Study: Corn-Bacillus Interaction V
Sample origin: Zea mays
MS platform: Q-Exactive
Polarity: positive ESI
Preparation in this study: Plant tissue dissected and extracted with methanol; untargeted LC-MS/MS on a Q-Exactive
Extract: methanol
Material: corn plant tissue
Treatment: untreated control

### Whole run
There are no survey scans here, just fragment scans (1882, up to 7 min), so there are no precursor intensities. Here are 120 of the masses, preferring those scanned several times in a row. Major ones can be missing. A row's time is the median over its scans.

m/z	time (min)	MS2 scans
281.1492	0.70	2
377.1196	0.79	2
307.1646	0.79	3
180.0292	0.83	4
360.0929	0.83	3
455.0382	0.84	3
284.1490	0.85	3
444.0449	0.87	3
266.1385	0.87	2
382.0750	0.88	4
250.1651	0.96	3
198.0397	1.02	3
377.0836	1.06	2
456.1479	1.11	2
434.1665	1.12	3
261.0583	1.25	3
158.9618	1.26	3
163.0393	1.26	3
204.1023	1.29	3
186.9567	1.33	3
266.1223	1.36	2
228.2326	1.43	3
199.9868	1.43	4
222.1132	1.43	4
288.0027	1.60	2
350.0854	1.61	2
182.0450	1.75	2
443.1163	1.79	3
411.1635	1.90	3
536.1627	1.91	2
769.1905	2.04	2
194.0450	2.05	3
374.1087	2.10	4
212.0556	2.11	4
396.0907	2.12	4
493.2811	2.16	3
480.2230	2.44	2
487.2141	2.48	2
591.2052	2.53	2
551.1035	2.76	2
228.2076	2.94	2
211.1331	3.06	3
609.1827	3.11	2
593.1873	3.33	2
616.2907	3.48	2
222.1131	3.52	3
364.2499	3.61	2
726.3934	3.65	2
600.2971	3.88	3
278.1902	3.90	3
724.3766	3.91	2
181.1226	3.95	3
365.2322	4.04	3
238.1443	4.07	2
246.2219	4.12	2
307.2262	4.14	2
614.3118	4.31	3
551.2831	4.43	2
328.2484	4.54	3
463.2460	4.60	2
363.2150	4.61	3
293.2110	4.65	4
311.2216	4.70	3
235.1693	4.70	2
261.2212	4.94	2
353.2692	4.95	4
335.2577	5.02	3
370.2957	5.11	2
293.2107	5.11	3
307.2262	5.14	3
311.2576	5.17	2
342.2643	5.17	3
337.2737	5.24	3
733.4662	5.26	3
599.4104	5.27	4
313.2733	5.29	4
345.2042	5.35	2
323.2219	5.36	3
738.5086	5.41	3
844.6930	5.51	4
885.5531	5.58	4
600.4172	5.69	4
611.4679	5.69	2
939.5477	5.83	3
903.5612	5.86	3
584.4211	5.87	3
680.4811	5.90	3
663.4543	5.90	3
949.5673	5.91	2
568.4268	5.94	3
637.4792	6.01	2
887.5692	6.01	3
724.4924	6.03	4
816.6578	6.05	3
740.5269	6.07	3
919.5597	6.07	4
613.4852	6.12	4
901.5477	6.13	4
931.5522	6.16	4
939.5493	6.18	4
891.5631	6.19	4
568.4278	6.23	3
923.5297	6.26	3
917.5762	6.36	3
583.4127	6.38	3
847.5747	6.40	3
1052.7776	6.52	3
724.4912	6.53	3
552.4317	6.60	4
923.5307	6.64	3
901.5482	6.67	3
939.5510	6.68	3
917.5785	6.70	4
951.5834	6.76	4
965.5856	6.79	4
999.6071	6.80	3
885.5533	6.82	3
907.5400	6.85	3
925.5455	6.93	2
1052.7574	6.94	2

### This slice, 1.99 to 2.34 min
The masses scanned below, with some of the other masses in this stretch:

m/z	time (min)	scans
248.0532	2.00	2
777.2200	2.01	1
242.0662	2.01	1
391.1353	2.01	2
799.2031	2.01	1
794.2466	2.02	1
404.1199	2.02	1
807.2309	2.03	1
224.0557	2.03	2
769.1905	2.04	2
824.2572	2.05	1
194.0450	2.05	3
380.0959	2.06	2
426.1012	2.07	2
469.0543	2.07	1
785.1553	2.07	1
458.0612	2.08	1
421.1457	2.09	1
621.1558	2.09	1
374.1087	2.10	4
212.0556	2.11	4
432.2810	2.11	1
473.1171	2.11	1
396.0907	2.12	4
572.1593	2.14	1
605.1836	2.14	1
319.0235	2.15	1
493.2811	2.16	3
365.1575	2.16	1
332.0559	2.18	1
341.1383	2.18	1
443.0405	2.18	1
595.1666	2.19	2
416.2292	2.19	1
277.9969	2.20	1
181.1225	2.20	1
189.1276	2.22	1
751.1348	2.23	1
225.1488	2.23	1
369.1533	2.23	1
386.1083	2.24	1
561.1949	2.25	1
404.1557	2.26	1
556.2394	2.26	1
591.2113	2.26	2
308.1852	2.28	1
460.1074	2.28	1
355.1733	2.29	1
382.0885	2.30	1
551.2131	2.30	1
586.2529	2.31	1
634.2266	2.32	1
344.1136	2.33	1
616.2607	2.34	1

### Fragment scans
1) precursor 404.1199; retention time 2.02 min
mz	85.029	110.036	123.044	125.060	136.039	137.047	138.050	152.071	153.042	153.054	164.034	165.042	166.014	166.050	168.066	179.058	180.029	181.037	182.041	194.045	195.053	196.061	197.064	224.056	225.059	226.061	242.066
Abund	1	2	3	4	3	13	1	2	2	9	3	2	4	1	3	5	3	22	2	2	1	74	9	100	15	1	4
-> Tentatively COc1ccc2c(c1OC)OC(OC1OC(CO)C(O)C(O)C1O)C(=O)N2O or a related isomer (C16H21NO11, [M+H]+). Confidence 0.58. Likely class: Organooxygen compounds.
Annotated peaks:
137.047 = C7H7NO2+•
153.054 = C8H9O3+
181.037 = C8H7NO4+•
196.061 = C9H10NO4+
224.056 = C10H10NO5+

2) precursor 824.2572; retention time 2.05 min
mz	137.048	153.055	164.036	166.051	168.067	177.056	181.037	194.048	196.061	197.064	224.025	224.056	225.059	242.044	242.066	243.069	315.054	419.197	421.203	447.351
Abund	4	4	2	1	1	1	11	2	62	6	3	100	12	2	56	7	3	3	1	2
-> Appears at about the same time as scan 1, and the two masses fit one molecule, C16H21NO11, as [M+H]+ there and [2M+NH4]+ here. That would make the ion C32H46N3O22+.
Annotated peaks:
153.055 = C8H9O3+
181.037 = C8H7NO4+•
196.061 = C9H10NO4+
224.056 = C10H10NO5+
242.066 = C10H12NO6+

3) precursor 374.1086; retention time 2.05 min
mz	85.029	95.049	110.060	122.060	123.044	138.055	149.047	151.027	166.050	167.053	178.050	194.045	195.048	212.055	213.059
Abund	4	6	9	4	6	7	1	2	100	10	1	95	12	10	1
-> Tentative: DIMBOA + O-Hex (C15H19NO10, [M+H]+), COc1ccc2c(c1)OC(OC1OC(CO)C(O)C(O)C1O)C(=O)N2O, or a close isomer. Class: Organic oxygen compounds > Organooxygen compounds.
Annotated peaks:
85.029 = C4H5O2+
95.049 = C6H7O+
110.060 = C6H8NO+
122.060 = C7H8NO+
138.055 = C7H8NO2+
166.050 = C8H8NO3+
178.050 = C9H8NO3+
194.045 = C9H8NO4+
212.055 = C9H10NO5+

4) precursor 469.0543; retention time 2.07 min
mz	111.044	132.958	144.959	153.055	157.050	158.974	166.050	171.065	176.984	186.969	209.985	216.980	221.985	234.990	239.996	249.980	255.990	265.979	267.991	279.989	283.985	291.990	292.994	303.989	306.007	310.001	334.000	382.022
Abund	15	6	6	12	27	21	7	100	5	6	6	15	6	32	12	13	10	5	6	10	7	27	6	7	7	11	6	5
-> Ranked ion formulas (unconfirmed): C18H17N2O11S+ 0.11. Low-mass fragments fit 153.055 C8H9O3+, 111.044 C6H7O2+.

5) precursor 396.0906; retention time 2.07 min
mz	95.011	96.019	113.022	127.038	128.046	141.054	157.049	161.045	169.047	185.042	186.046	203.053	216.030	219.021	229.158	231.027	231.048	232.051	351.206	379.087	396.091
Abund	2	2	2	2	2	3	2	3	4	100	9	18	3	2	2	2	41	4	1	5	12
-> Appears at about the same time as scan 3, and together they fit one molecule, C15H19NO10, as [M+H]+ there and [M+Na]+ here. [M+Na]+ of C15H19NO10; probably DIMBOA + O-Hex, COc1ccc2c(c1)OC(OC1OC(CO)C(O)C(O)C1O)C(=O)N2O or a near isomer. Confidence 0.85.
Annotated peaks:
169.047 = C6H10NaO4+
185.042 = C6H10NaO5+
203.053 = C6H12NaO6+
231.048 = C7H12NaO7+
396.091 = C15H19NNaO10+ (precursor)

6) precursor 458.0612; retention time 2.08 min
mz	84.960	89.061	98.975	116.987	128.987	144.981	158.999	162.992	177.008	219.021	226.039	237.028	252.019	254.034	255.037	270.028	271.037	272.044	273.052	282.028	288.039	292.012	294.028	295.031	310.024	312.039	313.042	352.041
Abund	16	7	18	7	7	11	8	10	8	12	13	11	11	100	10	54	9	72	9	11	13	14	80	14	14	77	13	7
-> Ranked ion formulas (unconfirmed): C14H22NO12P2+ 0.15. Precursor loses C6H8O6 to 282.028.

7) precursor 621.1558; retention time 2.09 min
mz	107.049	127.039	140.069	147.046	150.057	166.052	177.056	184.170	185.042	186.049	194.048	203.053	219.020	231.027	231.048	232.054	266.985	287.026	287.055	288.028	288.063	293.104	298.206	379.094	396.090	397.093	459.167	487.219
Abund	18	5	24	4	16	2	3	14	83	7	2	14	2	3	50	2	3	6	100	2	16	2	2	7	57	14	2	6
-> Low-mass fragments fit 127.039 C6H7O3+, 107.049 C7H7O+.

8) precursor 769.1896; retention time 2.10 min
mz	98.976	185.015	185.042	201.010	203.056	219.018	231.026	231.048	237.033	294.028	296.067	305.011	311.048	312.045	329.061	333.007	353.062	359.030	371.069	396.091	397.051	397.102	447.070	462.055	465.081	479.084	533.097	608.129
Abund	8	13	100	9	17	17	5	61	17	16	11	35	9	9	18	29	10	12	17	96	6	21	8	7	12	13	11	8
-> Elutes with scan 5, and the two masses fit one molecule, C15H19NO10, as [M+Na]+ there and [2M+Na]+ here. The ion is then C30H38N2NaO20+.
Annotated peaks:
185.042 = C6H10NaO5+
203.056 = C8H11O6+
231.048 = C7H12NaO7+
396.091 = C15H19NNaO10+

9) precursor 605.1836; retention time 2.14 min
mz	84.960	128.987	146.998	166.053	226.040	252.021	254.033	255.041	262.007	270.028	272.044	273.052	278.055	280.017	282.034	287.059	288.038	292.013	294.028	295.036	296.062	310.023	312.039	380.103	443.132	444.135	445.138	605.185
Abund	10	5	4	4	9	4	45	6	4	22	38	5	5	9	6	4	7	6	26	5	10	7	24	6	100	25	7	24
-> C27H34NaO14+; most likely C27H34O14 as [M+Na]+. No structure assigned. Confidence 0.81.
Annotated peaks:
273.052 = C16H10NaO3+
443.132 = C21H24NaO9+
605.185 = C27H34NaO14+ (precursor)

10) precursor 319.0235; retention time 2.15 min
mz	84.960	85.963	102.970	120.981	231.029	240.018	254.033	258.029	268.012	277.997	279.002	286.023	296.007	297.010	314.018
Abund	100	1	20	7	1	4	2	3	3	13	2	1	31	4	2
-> Likely calcium adduct ion: CaC12H11N2O6+. Confidence 0.58.

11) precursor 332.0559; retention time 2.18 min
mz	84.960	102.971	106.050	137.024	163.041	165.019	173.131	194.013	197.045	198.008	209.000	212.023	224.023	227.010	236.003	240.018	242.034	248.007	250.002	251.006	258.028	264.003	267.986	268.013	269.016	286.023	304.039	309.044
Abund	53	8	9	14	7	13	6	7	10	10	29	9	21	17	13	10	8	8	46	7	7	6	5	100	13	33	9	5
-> Reads as metal adduct ion. Confidence 0.58.

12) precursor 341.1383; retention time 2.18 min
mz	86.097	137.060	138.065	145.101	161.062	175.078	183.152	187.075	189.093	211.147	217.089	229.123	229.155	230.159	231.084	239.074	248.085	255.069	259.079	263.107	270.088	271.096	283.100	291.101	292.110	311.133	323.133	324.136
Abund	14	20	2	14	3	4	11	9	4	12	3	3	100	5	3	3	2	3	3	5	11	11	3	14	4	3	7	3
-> Ranked ion formulas (unconfirmed): C12H25N2O7S+ 0.09. Low-mass fragments fit 145.101 C11H13+, 86.097 C5H12N+.

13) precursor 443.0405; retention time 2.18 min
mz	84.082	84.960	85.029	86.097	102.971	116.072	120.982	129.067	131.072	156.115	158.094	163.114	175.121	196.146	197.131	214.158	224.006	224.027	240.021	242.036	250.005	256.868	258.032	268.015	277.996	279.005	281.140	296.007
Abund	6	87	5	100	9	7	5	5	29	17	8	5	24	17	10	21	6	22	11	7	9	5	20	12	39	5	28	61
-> Low-mass fragments fit 86.097 C5H12N+, 85.029 C4H5O2+, 84.082 C5H10N+. Commonly read as 86.097 (leucine or isoleucine immonium), though other structures fit.

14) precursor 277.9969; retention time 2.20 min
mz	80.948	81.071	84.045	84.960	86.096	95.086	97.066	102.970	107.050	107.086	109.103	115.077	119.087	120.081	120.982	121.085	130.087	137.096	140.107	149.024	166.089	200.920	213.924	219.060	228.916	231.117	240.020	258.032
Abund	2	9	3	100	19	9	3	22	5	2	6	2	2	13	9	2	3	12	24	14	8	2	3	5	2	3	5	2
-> No confident match or formula.

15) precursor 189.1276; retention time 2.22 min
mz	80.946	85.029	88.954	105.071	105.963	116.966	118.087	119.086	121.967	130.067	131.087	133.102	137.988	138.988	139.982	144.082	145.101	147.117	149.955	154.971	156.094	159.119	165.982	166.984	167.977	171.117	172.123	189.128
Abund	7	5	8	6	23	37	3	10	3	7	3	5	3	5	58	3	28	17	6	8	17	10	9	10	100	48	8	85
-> Best ion formula, uncertain: C13H17O+. Possibly formed in the source. Much of the strong signal is not assigned to this ion.

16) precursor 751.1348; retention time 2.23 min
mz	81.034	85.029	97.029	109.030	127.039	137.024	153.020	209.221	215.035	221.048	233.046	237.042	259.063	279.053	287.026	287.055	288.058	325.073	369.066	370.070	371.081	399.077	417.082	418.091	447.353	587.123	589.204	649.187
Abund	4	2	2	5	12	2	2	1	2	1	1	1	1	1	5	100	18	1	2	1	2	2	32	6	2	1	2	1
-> Best ion formula, uncertain: C32H31O21+. Confidence 0.51.
Annotated peaks:
127.039 = C6H7O3+
287.026 = C7H11O12+
287.055 = C15H11O6+
417.082 = C20H17O10+

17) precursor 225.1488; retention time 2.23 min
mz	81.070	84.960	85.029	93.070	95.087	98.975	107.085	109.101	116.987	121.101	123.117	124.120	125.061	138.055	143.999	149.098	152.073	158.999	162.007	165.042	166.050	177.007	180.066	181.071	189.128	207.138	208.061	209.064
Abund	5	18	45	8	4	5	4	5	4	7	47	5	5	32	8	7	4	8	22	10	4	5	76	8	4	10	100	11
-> C13H21O3+; most likely C13H20O3 as [M+H]+. No structure assigned. Much of the strong signal is not assigned to this ion.

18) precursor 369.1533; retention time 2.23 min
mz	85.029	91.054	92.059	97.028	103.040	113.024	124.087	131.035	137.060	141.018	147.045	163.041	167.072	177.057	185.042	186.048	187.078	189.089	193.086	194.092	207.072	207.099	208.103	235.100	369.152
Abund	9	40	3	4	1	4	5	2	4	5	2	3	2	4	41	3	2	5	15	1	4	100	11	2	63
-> C16H26NaO8+; most likely C16H26O8 as [M+Na]+. No structure assigned. Confidence 0.71.
Annotated peaks:
85.029 = C4H5O2+
91.054 = C7H7+
137.060 = C8H9O2+
141.018 = C6H5O4+
185.042 = C6H10NaO5+
189.089 = C10H14NaO2+
193.086 = C11H13O3+
207.099 = C10H16NaO3+
369.152 = C16H26NaO8+ (precursor)

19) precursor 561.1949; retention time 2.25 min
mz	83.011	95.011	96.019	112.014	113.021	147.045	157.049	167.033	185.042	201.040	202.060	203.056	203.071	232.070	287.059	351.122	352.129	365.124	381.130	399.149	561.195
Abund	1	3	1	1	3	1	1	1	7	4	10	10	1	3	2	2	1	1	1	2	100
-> Tentatively COc1cc(C(OC2OC(CO)C(O)C(O)C2O)C(CO)Oc2ccc(C=CCO)cc2OC)ccc1O or a related isomer (C26H34O12, [M+Na]+). Confidence 0.53. Likely class: Organooxygen compounds.
Chance of each structure for C26H34O12 [M+Na]+:
COc1cc(C(OC2OC(CO)C(O)C(O)C2O)C(CO)Oc2ccc(C=CCO)cc2OC)ccc1O (0.23)
COc1ccc(C(OC2OC(CO)C(O)C(O)C2O)C(CO)Oc2ccc(C=CCO)cc2OC)cc1O (0.10)
Citrusin A, COc1cc(C=CCO)ccc1OC(CO)C(O)c1ccc(OC2OC(CO)C(O)C(O)C2O)c(OC)c1 (0.06)
COc1cc(C(O)C(COC2OC(CO)C(O)C(O)C2O)Oc2ccc(C=CCO)cc2OC)ccc1O (0.05)
not listed (0.56)
Annotated peaks:
83.011 = C2H4NaO2+
95.011 = C3H4NaO2+
113.021 = C3H6NaO3+
157.049 = C7H9O4+
167.033 = C8H7O4+
185.042 = C6H10NaO5+
201.040 = C8H9O6+
202.060 = C10H11NaO3+•
203.056 = C8H11O6+
203.071 = C12H11O3+
232.070 = C11H13NaO4+•
351.122 = C19H20NaO5+
365.124 = C18H21O8+
381.130 = C20H22NaO6+
561.195 = C26H34NaO12+ (precursor)

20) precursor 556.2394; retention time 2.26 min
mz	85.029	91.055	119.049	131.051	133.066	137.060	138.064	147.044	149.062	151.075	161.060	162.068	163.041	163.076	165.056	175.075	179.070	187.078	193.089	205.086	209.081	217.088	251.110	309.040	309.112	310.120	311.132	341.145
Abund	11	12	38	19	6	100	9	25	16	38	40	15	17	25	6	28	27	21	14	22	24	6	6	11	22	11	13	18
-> Elutes with scan 19, and the two masses fit one molecule, C26H34O12, as [M+Na]+ there and [M+NH4]+ here. Tentatively COc1cc(C(OC2OC(CO)C(O)C(O)C2O)C(CO)Oc2ccc(C=CCO)cc2OC)ccc1O or a related isomer (C26H34O12, [M+NH4]+). Confidence 0.52.
Annotated peaks:
85.029 = C4H5O2+
91.055 = C7H7+
119.049 = C8H7O+
133.066 = C9H9O+
137.060 = C8H9O2+
147.044 = C9H7O2+
151.075 = C9H11O2+
161.060 = C10H9O2+
162.068 = C10H10O2+•
163.076 = C10H11O2+
175.075 = C11H11O2+
179.070 = C10H11O3+
193.089 = C14H11N+•
205.086 = C12H13O3+
209.081 = C11H13O4+
341.145 = C13H25O10+

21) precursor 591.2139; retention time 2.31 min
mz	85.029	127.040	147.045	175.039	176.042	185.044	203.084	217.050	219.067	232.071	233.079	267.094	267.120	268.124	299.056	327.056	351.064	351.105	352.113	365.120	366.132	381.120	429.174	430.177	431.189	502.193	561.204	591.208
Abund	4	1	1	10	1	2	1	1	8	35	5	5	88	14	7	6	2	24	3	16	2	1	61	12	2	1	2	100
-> Ranked ion formulas (unconfirmed): C30H36N2NaO7S+ 0.10.

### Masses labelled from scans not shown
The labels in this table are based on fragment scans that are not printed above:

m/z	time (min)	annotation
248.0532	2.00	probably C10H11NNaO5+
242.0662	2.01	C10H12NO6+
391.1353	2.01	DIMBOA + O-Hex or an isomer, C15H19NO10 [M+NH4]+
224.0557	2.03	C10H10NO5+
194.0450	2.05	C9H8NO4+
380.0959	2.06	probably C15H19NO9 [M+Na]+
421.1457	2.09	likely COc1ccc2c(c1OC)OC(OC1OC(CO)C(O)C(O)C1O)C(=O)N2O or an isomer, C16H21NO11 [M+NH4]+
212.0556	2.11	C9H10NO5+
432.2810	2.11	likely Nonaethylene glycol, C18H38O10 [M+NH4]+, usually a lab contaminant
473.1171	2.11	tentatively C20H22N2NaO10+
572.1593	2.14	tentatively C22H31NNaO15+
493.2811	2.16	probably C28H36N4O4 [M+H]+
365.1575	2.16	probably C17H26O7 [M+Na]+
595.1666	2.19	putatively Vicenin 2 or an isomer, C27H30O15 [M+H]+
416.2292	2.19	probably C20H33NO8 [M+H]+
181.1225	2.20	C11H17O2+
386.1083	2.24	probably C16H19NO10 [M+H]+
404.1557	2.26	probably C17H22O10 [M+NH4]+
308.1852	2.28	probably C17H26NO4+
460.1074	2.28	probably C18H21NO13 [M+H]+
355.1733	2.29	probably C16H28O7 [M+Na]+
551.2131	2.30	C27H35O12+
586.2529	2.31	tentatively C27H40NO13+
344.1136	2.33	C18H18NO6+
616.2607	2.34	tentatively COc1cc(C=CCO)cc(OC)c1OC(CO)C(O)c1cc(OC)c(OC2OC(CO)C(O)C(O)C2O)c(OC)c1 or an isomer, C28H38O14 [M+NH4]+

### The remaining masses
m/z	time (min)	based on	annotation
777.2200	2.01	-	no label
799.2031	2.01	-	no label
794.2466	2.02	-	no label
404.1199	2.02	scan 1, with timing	probably [M+H]+ of the molecule that gives 421.1457 (C16H21NO11)
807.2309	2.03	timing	probably [2M+H]+ of the molecule that gives 421.1457 (C16H21NO11)
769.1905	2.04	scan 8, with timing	probably [2M+Na]+ of the molecule that gives 396.0907 (likely DIMBOA + O-Hex or an isomer)
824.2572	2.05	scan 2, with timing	probably [2M+NH4]+ of the molecule that gives 421.1457 (C16H21NO11)
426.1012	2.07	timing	probably [M+Na]+ of the molecule that gives 421.1457 (C16H21NO11)
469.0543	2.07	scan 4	no label
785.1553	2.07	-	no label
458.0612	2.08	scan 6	no label
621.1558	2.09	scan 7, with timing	probably [M+K]+ of the molecule that gives 605.1836 (C27H34O14)
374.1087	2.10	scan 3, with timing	probably [M+H]+ of the molecule that gives 396.0907 (likely DIMBOA + O-Hex or an isomer)
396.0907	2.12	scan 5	likely DIMBOA + O-Hex or an isomer, C15H19NO10 [M+Na]+
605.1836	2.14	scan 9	probably C27H34O14 [M+Na]+
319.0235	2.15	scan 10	probably a calcium adduct ion
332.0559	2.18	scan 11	probably a metal adduct ion
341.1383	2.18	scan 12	no label
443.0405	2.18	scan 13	no label
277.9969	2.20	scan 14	no label
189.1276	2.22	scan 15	tentatively C13H17O+ (the spectrum may be mixed)
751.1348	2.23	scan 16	tentatively C32H31O21+
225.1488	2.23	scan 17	probably C13H20O3 [M+H]+ (the spectrum may be mixed)
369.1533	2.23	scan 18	probably C16H26O8 [M+Na]+
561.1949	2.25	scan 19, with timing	probably [M+Na]+ of the molecule that gives 556.2394 (C26H34O12)
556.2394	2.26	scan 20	tentatively COc1cc(C(OC2OC(CO)C(O)C(O)C2O)C(CO)Oc2ccc(C=CCO)cc2OC)ccc1O or an isomer, C26H34O12 [M+NH4]+
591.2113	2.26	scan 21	no label
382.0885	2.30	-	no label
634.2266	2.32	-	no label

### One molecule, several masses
- At 2.09 min, 5 masses probably come from one molecule, likely COc1ccc2c(c1OC)OC(OC1OC(CO)C(O)C(O)C1O)C(=O)N2O or an isomer (C16H21NO11): 421.1457 [M+NH4]+, 404.1199 [M+H]+, 426.1012 [M+Na]+, 807.2309 [2M+H]+ and 824.2572 [2M+NH4]+.
- At 2.12 min, 3 masses probably come from one molecule, likely DIMBOA + O-Hex or an isomer (C15H19NO10): 396.0907 [M+Na]+, 374.1087 [M+H]+ and 769.1905 [2M+Na]+.
- At 2.14 min, 2 masses probably come from one molecule, C27H34O14: 605.1836 [M+Na]+ and 621.1558 [M+K]+.
- At 2.26 min, 2 masses probably come from one molecule, tentatively COc1cc(C(OC2OC(CO)C(O)C(O)C2O)C(CO)Oc2ccc(C=CCO)cc2OC)ccc1O or an isomer (C26H34O12): 556.2394 [M+NH4]+ and 561.1949 [M+Na]+.